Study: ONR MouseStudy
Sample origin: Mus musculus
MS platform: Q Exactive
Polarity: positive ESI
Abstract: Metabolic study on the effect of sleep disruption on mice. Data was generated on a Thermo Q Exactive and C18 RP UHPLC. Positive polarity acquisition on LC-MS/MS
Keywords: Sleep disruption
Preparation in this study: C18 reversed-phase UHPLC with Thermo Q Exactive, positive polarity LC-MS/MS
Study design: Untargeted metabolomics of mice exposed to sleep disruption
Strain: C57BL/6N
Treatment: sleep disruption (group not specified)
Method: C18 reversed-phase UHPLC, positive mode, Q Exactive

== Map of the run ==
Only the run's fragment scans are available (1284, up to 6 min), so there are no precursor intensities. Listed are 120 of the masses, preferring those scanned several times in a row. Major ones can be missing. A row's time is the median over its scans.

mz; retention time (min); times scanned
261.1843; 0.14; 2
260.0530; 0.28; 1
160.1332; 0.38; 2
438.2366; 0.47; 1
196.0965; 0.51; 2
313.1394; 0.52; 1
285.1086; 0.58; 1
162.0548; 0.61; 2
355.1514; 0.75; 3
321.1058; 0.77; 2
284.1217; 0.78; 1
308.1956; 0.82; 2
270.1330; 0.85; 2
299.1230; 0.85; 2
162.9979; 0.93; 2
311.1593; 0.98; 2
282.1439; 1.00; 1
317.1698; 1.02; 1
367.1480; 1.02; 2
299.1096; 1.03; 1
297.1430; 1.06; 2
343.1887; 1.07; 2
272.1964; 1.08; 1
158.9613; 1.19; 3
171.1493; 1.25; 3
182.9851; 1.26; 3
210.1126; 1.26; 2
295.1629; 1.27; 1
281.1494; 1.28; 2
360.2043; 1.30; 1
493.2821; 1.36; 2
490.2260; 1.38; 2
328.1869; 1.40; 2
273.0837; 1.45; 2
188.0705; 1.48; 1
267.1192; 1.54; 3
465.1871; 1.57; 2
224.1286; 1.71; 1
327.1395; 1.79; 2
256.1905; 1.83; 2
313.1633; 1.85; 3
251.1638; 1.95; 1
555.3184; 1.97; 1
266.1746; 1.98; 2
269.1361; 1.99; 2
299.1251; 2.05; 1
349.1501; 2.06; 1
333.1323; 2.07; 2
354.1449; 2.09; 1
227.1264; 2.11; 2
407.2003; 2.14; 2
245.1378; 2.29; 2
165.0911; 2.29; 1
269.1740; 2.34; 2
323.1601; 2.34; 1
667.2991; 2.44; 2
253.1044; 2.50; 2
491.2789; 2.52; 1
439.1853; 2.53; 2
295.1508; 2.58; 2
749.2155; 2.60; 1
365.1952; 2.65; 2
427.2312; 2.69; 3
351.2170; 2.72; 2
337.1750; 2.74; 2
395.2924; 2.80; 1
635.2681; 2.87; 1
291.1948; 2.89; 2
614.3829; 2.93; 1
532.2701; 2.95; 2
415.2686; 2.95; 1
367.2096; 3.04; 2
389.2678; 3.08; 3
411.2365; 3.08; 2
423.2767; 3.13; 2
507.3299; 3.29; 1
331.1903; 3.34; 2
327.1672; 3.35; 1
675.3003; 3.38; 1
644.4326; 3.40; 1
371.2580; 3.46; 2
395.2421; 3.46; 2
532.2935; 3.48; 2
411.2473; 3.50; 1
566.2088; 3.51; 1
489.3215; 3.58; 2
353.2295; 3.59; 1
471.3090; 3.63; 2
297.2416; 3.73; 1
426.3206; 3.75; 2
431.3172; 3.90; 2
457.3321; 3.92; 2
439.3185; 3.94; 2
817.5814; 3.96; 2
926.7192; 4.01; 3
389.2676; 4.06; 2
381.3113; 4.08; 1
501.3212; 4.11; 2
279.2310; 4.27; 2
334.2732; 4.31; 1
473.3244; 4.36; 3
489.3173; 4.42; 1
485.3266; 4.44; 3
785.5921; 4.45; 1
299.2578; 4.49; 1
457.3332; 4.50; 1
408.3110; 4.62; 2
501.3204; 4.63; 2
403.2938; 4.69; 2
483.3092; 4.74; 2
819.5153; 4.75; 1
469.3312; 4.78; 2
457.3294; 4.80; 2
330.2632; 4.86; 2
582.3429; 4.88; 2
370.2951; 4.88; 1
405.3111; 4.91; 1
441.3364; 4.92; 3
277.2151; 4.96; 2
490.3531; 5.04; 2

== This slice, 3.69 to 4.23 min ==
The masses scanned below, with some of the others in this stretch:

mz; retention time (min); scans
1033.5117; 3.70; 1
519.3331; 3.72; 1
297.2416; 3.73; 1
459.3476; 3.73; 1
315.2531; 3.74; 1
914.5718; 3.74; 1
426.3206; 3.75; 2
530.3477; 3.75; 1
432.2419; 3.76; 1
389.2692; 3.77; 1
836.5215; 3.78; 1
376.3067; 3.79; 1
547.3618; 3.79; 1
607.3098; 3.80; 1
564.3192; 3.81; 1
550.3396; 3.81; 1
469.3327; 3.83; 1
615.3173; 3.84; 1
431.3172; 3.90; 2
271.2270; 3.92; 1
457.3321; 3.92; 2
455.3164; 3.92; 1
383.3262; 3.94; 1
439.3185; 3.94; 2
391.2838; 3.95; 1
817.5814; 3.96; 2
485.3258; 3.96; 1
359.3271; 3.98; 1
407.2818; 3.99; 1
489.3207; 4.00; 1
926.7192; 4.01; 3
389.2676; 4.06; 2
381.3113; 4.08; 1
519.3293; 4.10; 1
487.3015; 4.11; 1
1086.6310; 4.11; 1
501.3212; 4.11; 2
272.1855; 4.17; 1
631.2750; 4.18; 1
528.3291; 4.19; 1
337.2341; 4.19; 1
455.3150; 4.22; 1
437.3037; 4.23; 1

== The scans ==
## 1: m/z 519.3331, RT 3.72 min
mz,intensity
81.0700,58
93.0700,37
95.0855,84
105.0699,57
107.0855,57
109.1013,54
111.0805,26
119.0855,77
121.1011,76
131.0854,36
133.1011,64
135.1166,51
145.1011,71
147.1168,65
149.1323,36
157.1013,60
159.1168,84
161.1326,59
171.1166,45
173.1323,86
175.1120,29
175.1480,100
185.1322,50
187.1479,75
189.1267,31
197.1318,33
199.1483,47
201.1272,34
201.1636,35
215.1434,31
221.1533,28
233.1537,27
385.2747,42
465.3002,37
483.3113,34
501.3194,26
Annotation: Ion formula probably C30H47O7+.
Fragment ions: m/z 81.0700 C6H9+; m/z 93.0700 C7H9+; m/z 95.0855 C7H11+; m/z 105.0699 C8H9+; m/z 107.0855 C8H11+; m/z 109.1013 C8H13+; m/z 111.0805 C7H11O+; m/z 119.0855 C9H11+; m/z 131.0854 C10H11+; m/z 133.1011 C10H13+; m/z 135.1166 C10H15+; m/z 145.1011 C11H13+; m/z 147.1168 C11H15+; m/z 149.1323 C11H17+; m/z 157.1013 C12H13+; m/z 159.1168 C12H15+; m/z 161.1326 C12H17+; m/z 171.1166 C13H15+; m/z 173.1323 C13H17+; m/z 175.1120 C12H15O+; m/z 175.1480 C13H19+; m/z 185.1322 C14H17+; m/z 187.1479 C14H19+; m/z 189.1267 C13H17O+; m/z 197.1318 C15H17+; m/z 199.1483 C15H19+; m/z 201.1272 C14H17O+; m/z 201.1636 C15H21+; m/z 215.1434 C15H19O+; m/z 221.1533 C14H21O2+; m/z 233.1537 C15H21O2+; m/z 385.2747 C25H37O3+ loss of C5H10O4; m/z 465.3002 C30H41O4+ loss of 3 H2O; m/z 483.3113 C30H43O5+ loss of 2 H2O; m/z 501.3194 C30H45O6+ loss of H2O

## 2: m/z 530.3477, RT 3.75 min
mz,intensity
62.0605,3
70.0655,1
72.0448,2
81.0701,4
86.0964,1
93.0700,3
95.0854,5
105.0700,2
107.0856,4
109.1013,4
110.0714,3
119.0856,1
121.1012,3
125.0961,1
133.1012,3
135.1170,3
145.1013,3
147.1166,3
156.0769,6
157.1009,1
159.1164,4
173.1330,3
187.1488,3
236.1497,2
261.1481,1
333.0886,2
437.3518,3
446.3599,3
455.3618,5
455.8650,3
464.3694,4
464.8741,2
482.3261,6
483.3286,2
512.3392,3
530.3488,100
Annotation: Ion formula probably C31H48NO6+.
Fragment ions: m/z 62.0605 C2H8NO+; m/z 70.0655 C4H8N+; m/z 72.0448 C3H6NO+; m/z 81.0701 C6H9+; m/z 86.0964 C5H12N+; m/z 93.0700 C7H9+; m/z 95.0854 C7H11+; m/z 105.0700 C8H9+; m/z 107.0856 C8H11+; m/z 109.1013 C8H13+; m/z 119.0856 C9H11+; m/z 125.0961 C8H13O+; m/z 133.1012 C10H13+; m/z 135.1170 C10H15+; m/z 145.1013 C11H13+; m/z 147.1166 C11H15+; m/z 157.1009 C12H13+; m/z 159.1164 C12H15+; m/z 173.1330 C13H17+; m/z 187.1488 C14H19+; m/z 236.1497 C10H22NO5+; m/z 261.1481 C16H21O3+; m/z 446.3599 C28H48NO3+ loss of C3O3; m/z 482.3261 C30H44NO4+ loss of CH4O2; m/z 512.3392 C31H46NO5+ loss of H2O; m/z 530.3488 precursor

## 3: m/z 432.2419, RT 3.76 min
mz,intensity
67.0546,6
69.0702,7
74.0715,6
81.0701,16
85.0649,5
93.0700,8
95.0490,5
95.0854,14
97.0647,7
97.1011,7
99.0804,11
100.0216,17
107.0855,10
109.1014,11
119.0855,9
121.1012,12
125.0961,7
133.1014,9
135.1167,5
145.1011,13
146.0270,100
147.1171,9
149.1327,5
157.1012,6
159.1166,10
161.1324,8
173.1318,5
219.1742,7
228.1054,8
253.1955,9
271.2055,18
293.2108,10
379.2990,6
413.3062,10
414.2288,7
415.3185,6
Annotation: C21H38NO6S+; most likely C21H37NO6S as [M+H]+. No structure assigned. This scan alone may not settle the call.
Fragment ions: m/z 67.0546 C5H7+; m/z 69.0702 C5H9+; m/z 81.0701 C6H9+; m/z 85.0649 C5H9O+; m/z 93.0700 C7H9+; m/z 95.0490 C6H7O+; m/z 95.0854 C7H11+; m/z 97.0647 C6H9O+; m/z 97.1011 C7H13+; m/z 99.0804 C6H11O+; m/z 100.0216 C4H6NS+; m/z 107.0855 C8H11+; m/z 109.1014 C8H13+; m/z 119.0855 C9H11+; m/z 125.0961 C8H13O+; m/z 133.1014 C10H13+; m/z 135.1167 C10H15+; m/z 145.1011 C11H13+; m/z 146.0270 C5H8NO2S+; m/z 147.1171 C11H15+; m/z 149.1327 C11H17+; m/z 157.1012 C12H13+; m/z 159.1166 C12H15+; m/z 161.1324 C12H17+; m/z 173.1318 C13H17+; m/z 219.1742 C15H23O+; m/z 228.1054 C11H18NO2S+; m/z 253.1955 C19H25+; m/z 271.2055 C19H27O+; m/z 293.2108 C18H29O3+ loss of C3H9NO3S; m/z 414.2288 C21H36NO5S+ loss of H2O

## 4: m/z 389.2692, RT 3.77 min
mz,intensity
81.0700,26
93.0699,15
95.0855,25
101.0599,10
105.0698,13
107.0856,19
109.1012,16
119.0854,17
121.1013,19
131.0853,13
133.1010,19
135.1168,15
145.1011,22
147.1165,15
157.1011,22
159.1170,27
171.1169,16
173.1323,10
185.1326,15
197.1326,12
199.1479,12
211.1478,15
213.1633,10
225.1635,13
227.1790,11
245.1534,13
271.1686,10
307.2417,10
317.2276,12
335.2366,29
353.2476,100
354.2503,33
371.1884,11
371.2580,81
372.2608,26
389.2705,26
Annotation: C24H37O4+; most likely C24H40O6 as [M+H-2H2O]+. No structure assigned. Likely class: Steroids and steroid derivatives.
Fragment ions: m/z 81.0700 C6H9+; m/z 93.0699 C7H9+; m/z 95.0855 C7H11+; m/z 101.0599 C5H9O2+; m/z 105.0698 C8H9+; m/z 107.0856 C8H11+; m/z 109.1012 C8H13+; m/z 119.0854 C9H11+; m/z 131.0853 C10H11+; m/z 133.1010 C10H13+; m/z 135.1168 C10H15+; m/z 145.1011 C11H13+; m/z 147.1165 C11H15+; m/z 157.1011 C12H13+; m/z 159.1170 C12H15+; m/z 171.1169 C13H15+; m/z 173.1323 C13H17+; m/z 185.1326 C14H17+; m/z 197.1326 C15H17+ loss of C9H20O4; m/z 199.1479 C15H19+ loss of C9H18O4; m/z 211.1478 C16H19+ loss of C8H18O4; m/z 213.1633 C16H21+ loss of C8H16O4; m/z 225.1635 C17H21+ loss of C7H16O4; m/z 227.1790 C17H23+ loss of C7H14O4; m/z 245.1534 C16H21O2+ loss of C8H16O2; m/z 271.1686 C18H23O2+ loss of C6H14O2; m/z 307.2417 C23H31+; m/z 317.2276 C24H29+; m/z 335.2366 C24H31O+ loss of 3 H2O; m/z 353.2476 C24H33O2+ loss of 2 H2O; m/z 371.2580 C24H35O3+ loss of H2O; m/z 389.2705 precursor
Possible structures (probability): 3beta,7alpha,12alpha-Trihydroxychol-5-en-24-oic Acid, CC(CCC(=O)O)C1CCC2C3C(O)C=C4CC(O)CCC4(C)C3CC(O)C12C as [M+H-H2O]+ (11%); CC(CCC(=O)O)C1CCC2C3C(O)C(O)C4CC(O)CCC4(C)C3CC(O)C12C as [M+H-2H2O]+ (5%); CC(CCC(=O)O)C1CCC2C3C(=O)C(O)C4CC(O)CCC4(C)C3CCC12C as [M+H-H2O]+ (4%); other (80%)

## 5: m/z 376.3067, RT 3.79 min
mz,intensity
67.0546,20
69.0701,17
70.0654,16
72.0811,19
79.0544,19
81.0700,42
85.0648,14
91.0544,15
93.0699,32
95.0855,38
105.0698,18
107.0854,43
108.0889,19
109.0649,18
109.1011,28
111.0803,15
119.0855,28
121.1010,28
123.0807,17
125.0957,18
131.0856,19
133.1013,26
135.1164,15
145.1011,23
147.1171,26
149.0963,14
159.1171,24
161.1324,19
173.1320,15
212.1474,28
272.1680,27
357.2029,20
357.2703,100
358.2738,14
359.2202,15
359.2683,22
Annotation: Ion formula probably C20H42NO5+. This scan alone may not settle the call.
Fragment ions: m/z 67.0546 C5H7+; m/z 69.0701 C5H9+; m/z 70.0654 C4H8N+; m/z 72.0811 C4H10N+; m/z 79.0544 C6H7+; m/z 81.0700 C6H9+; m/z 85.0648 C5H9O+; m/z 91.0544 C7H7+; m/z 93.0699 C7H9+; m/z 95.0855 C7H11+; m/z 105.0698 C8H9+; m/z 107.0854 C8H11+; m/z 109.0649 C7H9O+; m/z 109.1011 C8H13+; m/z 111.0803 C7H11O+; m/z 119.0855 C9H11+; m/z 123.0807 C8H11O+; m/z 125.0957 C8H13O+; m/z 131.0856 C10H11+; m/z 133.1013 C10H13+; m/z 135.1164 C10H15+; m/z 145.1011 C11H13+; m/z 147.1171 C11H15+; m/z 149.0963 C10H13O+; m/z 159.1171 C12H15+; m/z 161.1324 C12H17+; m/z 173.1320 C13H17+

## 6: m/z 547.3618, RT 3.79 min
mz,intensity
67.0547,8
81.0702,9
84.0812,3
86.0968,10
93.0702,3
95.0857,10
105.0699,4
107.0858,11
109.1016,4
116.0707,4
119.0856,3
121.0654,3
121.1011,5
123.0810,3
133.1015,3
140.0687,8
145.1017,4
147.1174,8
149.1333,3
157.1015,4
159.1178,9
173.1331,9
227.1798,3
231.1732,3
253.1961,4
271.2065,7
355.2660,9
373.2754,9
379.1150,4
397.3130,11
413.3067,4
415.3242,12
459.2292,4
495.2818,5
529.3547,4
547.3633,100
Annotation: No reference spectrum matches. No formula scored well. Small ions: 173.1331 C13H17+, 159.1178 C12H15+, 157.1015 C12H13+, 149.1333 C11H17+, 147.1174 C11H15+, 145.1017 C11H13+, 133.1015 C10H13+, 123.0810 C8H11O+, 121.0654 C8H9O+, 119.0856 C9H11+, 116.0707 C5H10NO2+, 109.1016 C8H13+, 107.0858 C8H11+, 105.0699 C8H9+, 95.0857 C7H11+, 93.0702 C7H9+, 86.0968 C5H12N+, 84.0812 C5H10N+, 81.0702 C6H9+, 67.0547 C5H7+. Often a marker: 86.0968 (leucine or isoleucine immonium), 84.0812 (lysine or pipecolate immonium); isomers are possible.

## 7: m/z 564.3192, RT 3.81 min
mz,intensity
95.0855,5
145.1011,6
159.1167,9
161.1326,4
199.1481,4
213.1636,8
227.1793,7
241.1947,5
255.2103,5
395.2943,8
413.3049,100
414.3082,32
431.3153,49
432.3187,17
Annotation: C27H50NO9S+; most likely C27H46O9S as [M+NH4]+. No structure assigned.

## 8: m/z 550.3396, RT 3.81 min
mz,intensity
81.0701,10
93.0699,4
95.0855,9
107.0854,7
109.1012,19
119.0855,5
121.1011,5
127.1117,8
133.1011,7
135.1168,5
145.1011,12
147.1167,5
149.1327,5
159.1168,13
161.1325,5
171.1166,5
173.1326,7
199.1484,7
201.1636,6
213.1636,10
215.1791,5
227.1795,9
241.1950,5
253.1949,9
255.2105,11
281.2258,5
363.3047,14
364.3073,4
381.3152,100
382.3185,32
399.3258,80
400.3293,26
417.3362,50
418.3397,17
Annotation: C27H52NO8S+; most likely C27H48O8S as [M+NH4]+. No structure assigned.

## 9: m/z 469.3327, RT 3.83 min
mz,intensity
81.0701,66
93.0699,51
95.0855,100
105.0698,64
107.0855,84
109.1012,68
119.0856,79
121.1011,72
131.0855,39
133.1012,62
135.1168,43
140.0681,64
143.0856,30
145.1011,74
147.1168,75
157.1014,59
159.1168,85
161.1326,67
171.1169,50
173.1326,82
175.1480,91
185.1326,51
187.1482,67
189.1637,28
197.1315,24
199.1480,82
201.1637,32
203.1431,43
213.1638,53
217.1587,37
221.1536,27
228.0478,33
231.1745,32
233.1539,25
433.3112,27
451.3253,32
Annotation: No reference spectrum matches. No formula scored well. Neutral losses: 2 H2O to 433.3112. Small ions: 173.1326 C13H17+, 171.1169 C13H15+, 161.1326 C12H17+, 159.1168 C12H15+, 157.1014 C12H13+, 147.1168 C11H15+, 145.1011 C11H13+, 143.0856 C11H11+, 135.1168 C10H15+, 133.1012 C10H13+, 131.0855 C10H11+, 119.0856 C9H11+, 109.1012 C8H13+, 107.0855 C8H11+, 105.0698 C8H9+, 95.0855 C7H11+, 93.0699 C7H9+, 81.0701 C6H9+.

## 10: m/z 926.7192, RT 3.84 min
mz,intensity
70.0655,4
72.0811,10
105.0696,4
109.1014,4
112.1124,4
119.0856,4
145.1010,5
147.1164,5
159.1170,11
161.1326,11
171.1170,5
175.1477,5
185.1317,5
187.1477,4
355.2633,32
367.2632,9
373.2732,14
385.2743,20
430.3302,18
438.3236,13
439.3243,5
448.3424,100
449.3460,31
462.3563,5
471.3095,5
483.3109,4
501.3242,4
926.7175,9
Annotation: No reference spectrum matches. No formula scored well. Small ions: 161.1326 C12H17+, 159.1170 C12H15+, 147.1164 C11H15+, 145.1010 C11H13+, 72.0811 C4H10N+.

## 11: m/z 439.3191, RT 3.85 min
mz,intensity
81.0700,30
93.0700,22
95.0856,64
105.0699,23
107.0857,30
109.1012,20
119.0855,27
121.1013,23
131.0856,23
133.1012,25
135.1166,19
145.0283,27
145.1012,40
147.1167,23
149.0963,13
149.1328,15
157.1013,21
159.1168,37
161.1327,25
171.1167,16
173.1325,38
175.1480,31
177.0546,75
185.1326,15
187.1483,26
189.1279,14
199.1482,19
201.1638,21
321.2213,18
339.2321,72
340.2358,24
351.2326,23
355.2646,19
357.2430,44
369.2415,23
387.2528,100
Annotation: Ion formula probably C29H43O3+.
Fragment ions: m/z 81.0700 C6H9+; m/z 93.0700 C7H9+; m/z 95.0856 C7H11+; m/z 105.0699 C8H9+; m/z 107.0857 C8H11+; m/z 109.1012 C8H13+; m/z 119.0855 C9H11+; m/z 131.0856 C10H11+; m/z 133.1012 C10H13+; m/z 135.1166 C10H15+; m/z 145.0283 C9H5O2+; m/z 145.1012 C11H13+; m/z 147.1167 C11H15+; m/z 149.0963 C10H13O+; m/z 149.1328 C11H17+; m/z 157.1013 C12H13+; m/z 159.1168 C12H15+; m/z 161.1327 C12H17+; m/z 171.1167 C13H15+; m/z 173.1325 C13H17+; m/z 175.1480 C13H19+; m/z 177.0546 C10H9O3+; m/z 185.1326 C14H17+; m/z 187.1483 C14H19+; m/z 189.1279 C13H17O+; m/z 199.1482 C15H19+; m/z 201.1638 C15H21+; m/z 321.2213 C23H29O+ loss of C6H14O2; m/z 339.2321 C23H31O2+ loss of C6H12O; m/z 351.2326 C24H31O2+ loss of C5H12O; m/z 355.2646 C24H35O2+ loss of C5H8O; m/z 357.2430 C23H33O3+ loss of C6H10; m/z 369.2415 C24H33O3+ loss of C5H10

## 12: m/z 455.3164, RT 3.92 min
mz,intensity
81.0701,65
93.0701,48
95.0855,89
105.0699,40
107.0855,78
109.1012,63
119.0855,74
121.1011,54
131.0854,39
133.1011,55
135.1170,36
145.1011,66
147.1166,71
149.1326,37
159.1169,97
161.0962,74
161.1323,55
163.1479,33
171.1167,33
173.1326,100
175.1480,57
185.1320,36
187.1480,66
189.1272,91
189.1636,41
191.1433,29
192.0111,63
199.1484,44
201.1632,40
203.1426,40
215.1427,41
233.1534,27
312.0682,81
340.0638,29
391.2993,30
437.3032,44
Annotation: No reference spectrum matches. No formula scored well. Neutral losses: CH2O2 + H2O to 391.2993. Small ions: 173.1326 C13H17+, 171.1167 C13H15+, 163.1479 C12H19+, 161.1323 C12H17+, 159.1169 C12H15+, 149.1326 C11H17+, 147.1166 C11H15+, 145.1011 C11H13+, 135.1170 C10H15+, 133.1011 C10H13+, 131.0854 C10H11+, 119.0855 C9H11+, 109.1012 C8H13+, 107.0855 C8H11+, 105.0699 C8H9+, 95.0855 C7H11+, 93.0701 C7H9+, 81.0701 C6H9+.

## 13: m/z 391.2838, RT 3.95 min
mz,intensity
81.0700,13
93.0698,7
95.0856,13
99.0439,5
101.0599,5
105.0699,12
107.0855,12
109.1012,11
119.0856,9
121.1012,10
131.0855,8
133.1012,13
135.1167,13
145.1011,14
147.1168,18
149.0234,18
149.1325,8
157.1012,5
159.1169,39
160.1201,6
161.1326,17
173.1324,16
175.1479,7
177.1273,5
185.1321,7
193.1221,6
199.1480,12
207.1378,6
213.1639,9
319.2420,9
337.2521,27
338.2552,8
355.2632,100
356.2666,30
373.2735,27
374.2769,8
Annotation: Likely cholic acid, CC(CCC(=O)O)C1CCC2C3C(O)CC4CC(O)CCC4(C)C3CC(O)C12C or a close isomer (C24H40O5, [M+H-H2O]+). Likely class: Steroids and steroid derivatives.
Fragment ions: m/z 81.0700 C6H9+; m/z 93.0698 C7H9+; m/z 95.0856 C7H11+; m/z 99.0439 C5H7O2+; m/z 101.0599 C5H9O2+; m/z 105.0699 C8H9+; m/z 107.0855 C8H11+; m/z 109.1012 C8H13+; m/z 119.0856 C9H11+; m/z 131.0855 C10H11+; m/z 133.1012 C10H13+; m/z 135.1167 C10H15+; m/z 145.1011 C11H13+; m/z 147.1168 C11H15+; m/z 149.0234 C8H5O3+; m/z 149.1325 C11H17+; m/z 157.1012 C12H13+; m/z 159.1169 C12H15+; m/z 161.1326 C12H17+; m/z 173.1324 C13H17+; m/z 175.1479 C13H19+; m/z 177.1273 C12H17O+; m/z 185.1321 C14H17+; m/z 193.1221 C12H17O2+ loss of C12H22O2; m/z 199.1480 C15H19+ loss of C9H20O4; m/z 207.1378 C13H19O2+ loss of C11H20O2; m/z 213.1639 C16H21+ loss of C8H18O4; m/z 319.2420 C24H31+; m/z 337.2521 C24H33O+ loss of 3 H2O; m/z 355.2632 C24H35O2+ loss of 2 H2O; m/z 373.2735 C24H37O3+ loss of H2O
Possible structures (probability): cholic acid, CC(CCC(=O)O)C1CCC2C3C(O)CC4CC(O)CCC4(C)C3CC(O)C12C as [M+H-H2O]+ (35%); CC(CCC(=O)O)C1CCC2C3CCC4CC(O)CCC4(C)C34OC4CC12C as [M+H]+ (4%); 3beta-Hydroxy-11-oxo-5beta-cholan-24-oic Acid, CC(CCC(=O)O)C1CCC2C3CCC4CC(O)CCC4(C)C3C(=O)CC12C as [M+H]+ (4%); CC(CCC(=O)O)C1CCC2C3C(O)CC4CC(O)CCC4(C)C3C(O)CC12C as [M+H-H2O]+ (4%); 3alpha,12alpha,15alpha-Trihydroxy-5beta-cholan-24-oic Acid, CC(CCC(=O)O)C1CC(O)C2C3CCC4CC(O)CCC4(C)C3CC(O)C12C as [M+H-H2O]+ (4%); other (49%)

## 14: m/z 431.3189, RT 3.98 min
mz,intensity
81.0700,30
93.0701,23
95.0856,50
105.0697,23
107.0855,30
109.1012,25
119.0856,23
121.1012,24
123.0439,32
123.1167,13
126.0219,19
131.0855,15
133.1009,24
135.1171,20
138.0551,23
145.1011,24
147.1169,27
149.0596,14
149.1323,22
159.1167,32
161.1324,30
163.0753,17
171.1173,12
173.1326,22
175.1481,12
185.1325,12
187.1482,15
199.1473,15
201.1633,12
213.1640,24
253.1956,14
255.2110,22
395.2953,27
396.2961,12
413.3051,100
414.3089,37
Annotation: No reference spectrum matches. No formula scored well. Small ions: 173.1326 C13H17+, 171.1173 C13H15+, 161.1324 C12H17+, 159.1167 C12H15+, 149.1323 C11H17+, 147.1169 C11H15+, 145.1011 C11H13+, 135.1171 C10H15+, 133.1009 C10H13+, 131.0855 C10H11+, 123.1167 C9H15+, 119.0856 C9H11+, 109.1012 C8H13+, 107.0855 C8H11+, 105.0697 C8H9+, 95.0856 C7H11+, 93.0701 C7H9+, 81.0700 C6H9+.

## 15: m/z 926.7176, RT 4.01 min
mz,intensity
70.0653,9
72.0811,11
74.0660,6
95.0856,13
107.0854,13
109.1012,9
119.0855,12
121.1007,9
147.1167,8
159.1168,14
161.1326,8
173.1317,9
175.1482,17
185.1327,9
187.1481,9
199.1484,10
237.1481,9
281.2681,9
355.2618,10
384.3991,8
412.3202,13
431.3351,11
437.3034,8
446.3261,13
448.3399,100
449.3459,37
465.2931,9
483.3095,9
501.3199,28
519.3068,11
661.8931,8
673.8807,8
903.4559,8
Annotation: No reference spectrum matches. No formula scored well. Small ions: 161.1326 C12H17+, 159.1168 C12H15+, 147.1167 C11H15+, 119.0855 C9H11+, 109.1012 C8H13+, 107.0854 C8H11+, 95.0856 C7H11+, 72.0811 C4H10N+, 70.0653 C4H8N+.

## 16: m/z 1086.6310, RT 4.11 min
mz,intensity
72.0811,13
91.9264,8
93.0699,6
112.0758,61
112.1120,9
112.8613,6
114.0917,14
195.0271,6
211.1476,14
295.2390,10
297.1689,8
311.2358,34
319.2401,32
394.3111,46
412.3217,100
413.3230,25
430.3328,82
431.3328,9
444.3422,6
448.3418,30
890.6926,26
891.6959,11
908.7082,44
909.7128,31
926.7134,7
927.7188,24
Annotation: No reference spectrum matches. No formula scored well. Small ions: 114.0917 C6H12NO+, 112.1120 C7H14N+, 93.0699 C7H9+, 72.0811 C4H10N+.

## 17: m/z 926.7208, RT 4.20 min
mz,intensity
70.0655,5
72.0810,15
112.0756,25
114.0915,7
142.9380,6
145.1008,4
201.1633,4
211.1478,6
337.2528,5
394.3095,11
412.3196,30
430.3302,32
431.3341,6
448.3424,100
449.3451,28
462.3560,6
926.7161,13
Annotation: Ion formula probably C55H96N3O8+.
Fragment ions: m/z 70.0655 C4H8N+; m/z 72.0810 C4H10N+; m/z 112.0756 C6H10NO+; m/z 114.0915 C6H12NO+; m/z 145.1008 C11H13+; m/z 201.1633 C15H21+; m/z 211.1478 C16H19+; m/z 337.2528 C24H33O+; m/z 394.3095 C27H40NO+; m/z 448.3424 C27H46NO4+; m/z 926.7161 precursor
Possible structures for C55H95N3O8 [M+H]+ (probability): CC(CCC(=O)NCCCCNCCCNC(=O)CCC(C)C1CCC2C3C(O)CC4CC(O)CCC4(C)C3CC(O)C12C)C1CCC2C3C(O)CC4CC(O)CCC4(C)C3CC(O)C12C (45%); other (55%)

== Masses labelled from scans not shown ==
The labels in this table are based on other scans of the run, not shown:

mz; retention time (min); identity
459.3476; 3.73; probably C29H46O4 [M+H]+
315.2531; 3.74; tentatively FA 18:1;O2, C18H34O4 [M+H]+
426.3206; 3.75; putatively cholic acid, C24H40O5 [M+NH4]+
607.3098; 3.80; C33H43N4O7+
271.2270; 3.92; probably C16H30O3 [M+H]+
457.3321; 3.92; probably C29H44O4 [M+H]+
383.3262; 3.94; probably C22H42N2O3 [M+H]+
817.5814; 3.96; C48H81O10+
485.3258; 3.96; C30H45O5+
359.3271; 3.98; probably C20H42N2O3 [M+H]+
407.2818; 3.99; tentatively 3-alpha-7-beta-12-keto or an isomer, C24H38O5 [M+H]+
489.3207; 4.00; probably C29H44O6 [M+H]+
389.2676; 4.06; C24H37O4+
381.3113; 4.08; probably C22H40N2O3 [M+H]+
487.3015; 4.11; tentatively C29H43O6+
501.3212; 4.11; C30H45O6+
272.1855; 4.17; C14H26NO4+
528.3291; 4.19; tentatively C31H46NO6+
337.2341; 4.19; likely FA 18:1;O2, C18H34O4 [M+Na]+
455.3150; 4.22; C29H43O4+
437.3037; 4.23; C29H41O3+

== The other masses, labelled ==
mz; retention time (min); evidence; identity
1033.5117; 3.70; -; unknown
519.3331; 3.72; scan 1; tentatively C30H47O7+
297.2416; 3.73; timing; probably [M+H-H2O]+ of the molecule that gives 315.2531 (tentatively FA 18:1;O2)
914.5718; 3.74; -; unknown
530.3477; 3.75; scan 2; tentatively C31H48NO6+
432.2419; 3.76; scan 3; probably C21H37NO6S [M+H]+
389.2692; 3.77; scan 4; probably C24H40O6 [M+H-2H2O]+
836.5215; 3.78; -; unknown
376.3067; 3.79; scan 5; tentatively C20H42NO5+
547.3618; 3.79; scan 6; unknown
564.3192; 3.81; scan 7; probably C27H46O9S [M+NH4]+
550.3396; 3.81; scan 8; probably C27H48O8S [M+NH4]+
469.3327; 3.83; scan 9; unknown
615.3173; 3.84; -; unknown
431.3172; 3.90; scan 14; unknown
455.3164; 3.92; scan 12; unknown
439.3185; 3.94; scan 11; tentatively C29H43O3+
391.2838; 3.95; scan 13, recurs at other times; likely cholic acid or an isomer, C24H40O5 [M+H-H2O]+ (perhaps background, or a peak's tail)
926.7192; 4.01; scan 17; tentatively C55H96N3O8+
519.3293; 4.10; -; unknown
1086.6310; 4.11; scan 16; unknown
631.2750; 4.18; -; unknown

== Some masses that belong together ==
- At 3.74 min, 2 masses probably come from one molecule, tentatively FA 18:1;O2 (C18H34O4): 315.2531 [M+H]+ and 297.2416 [M+H-H2O]+.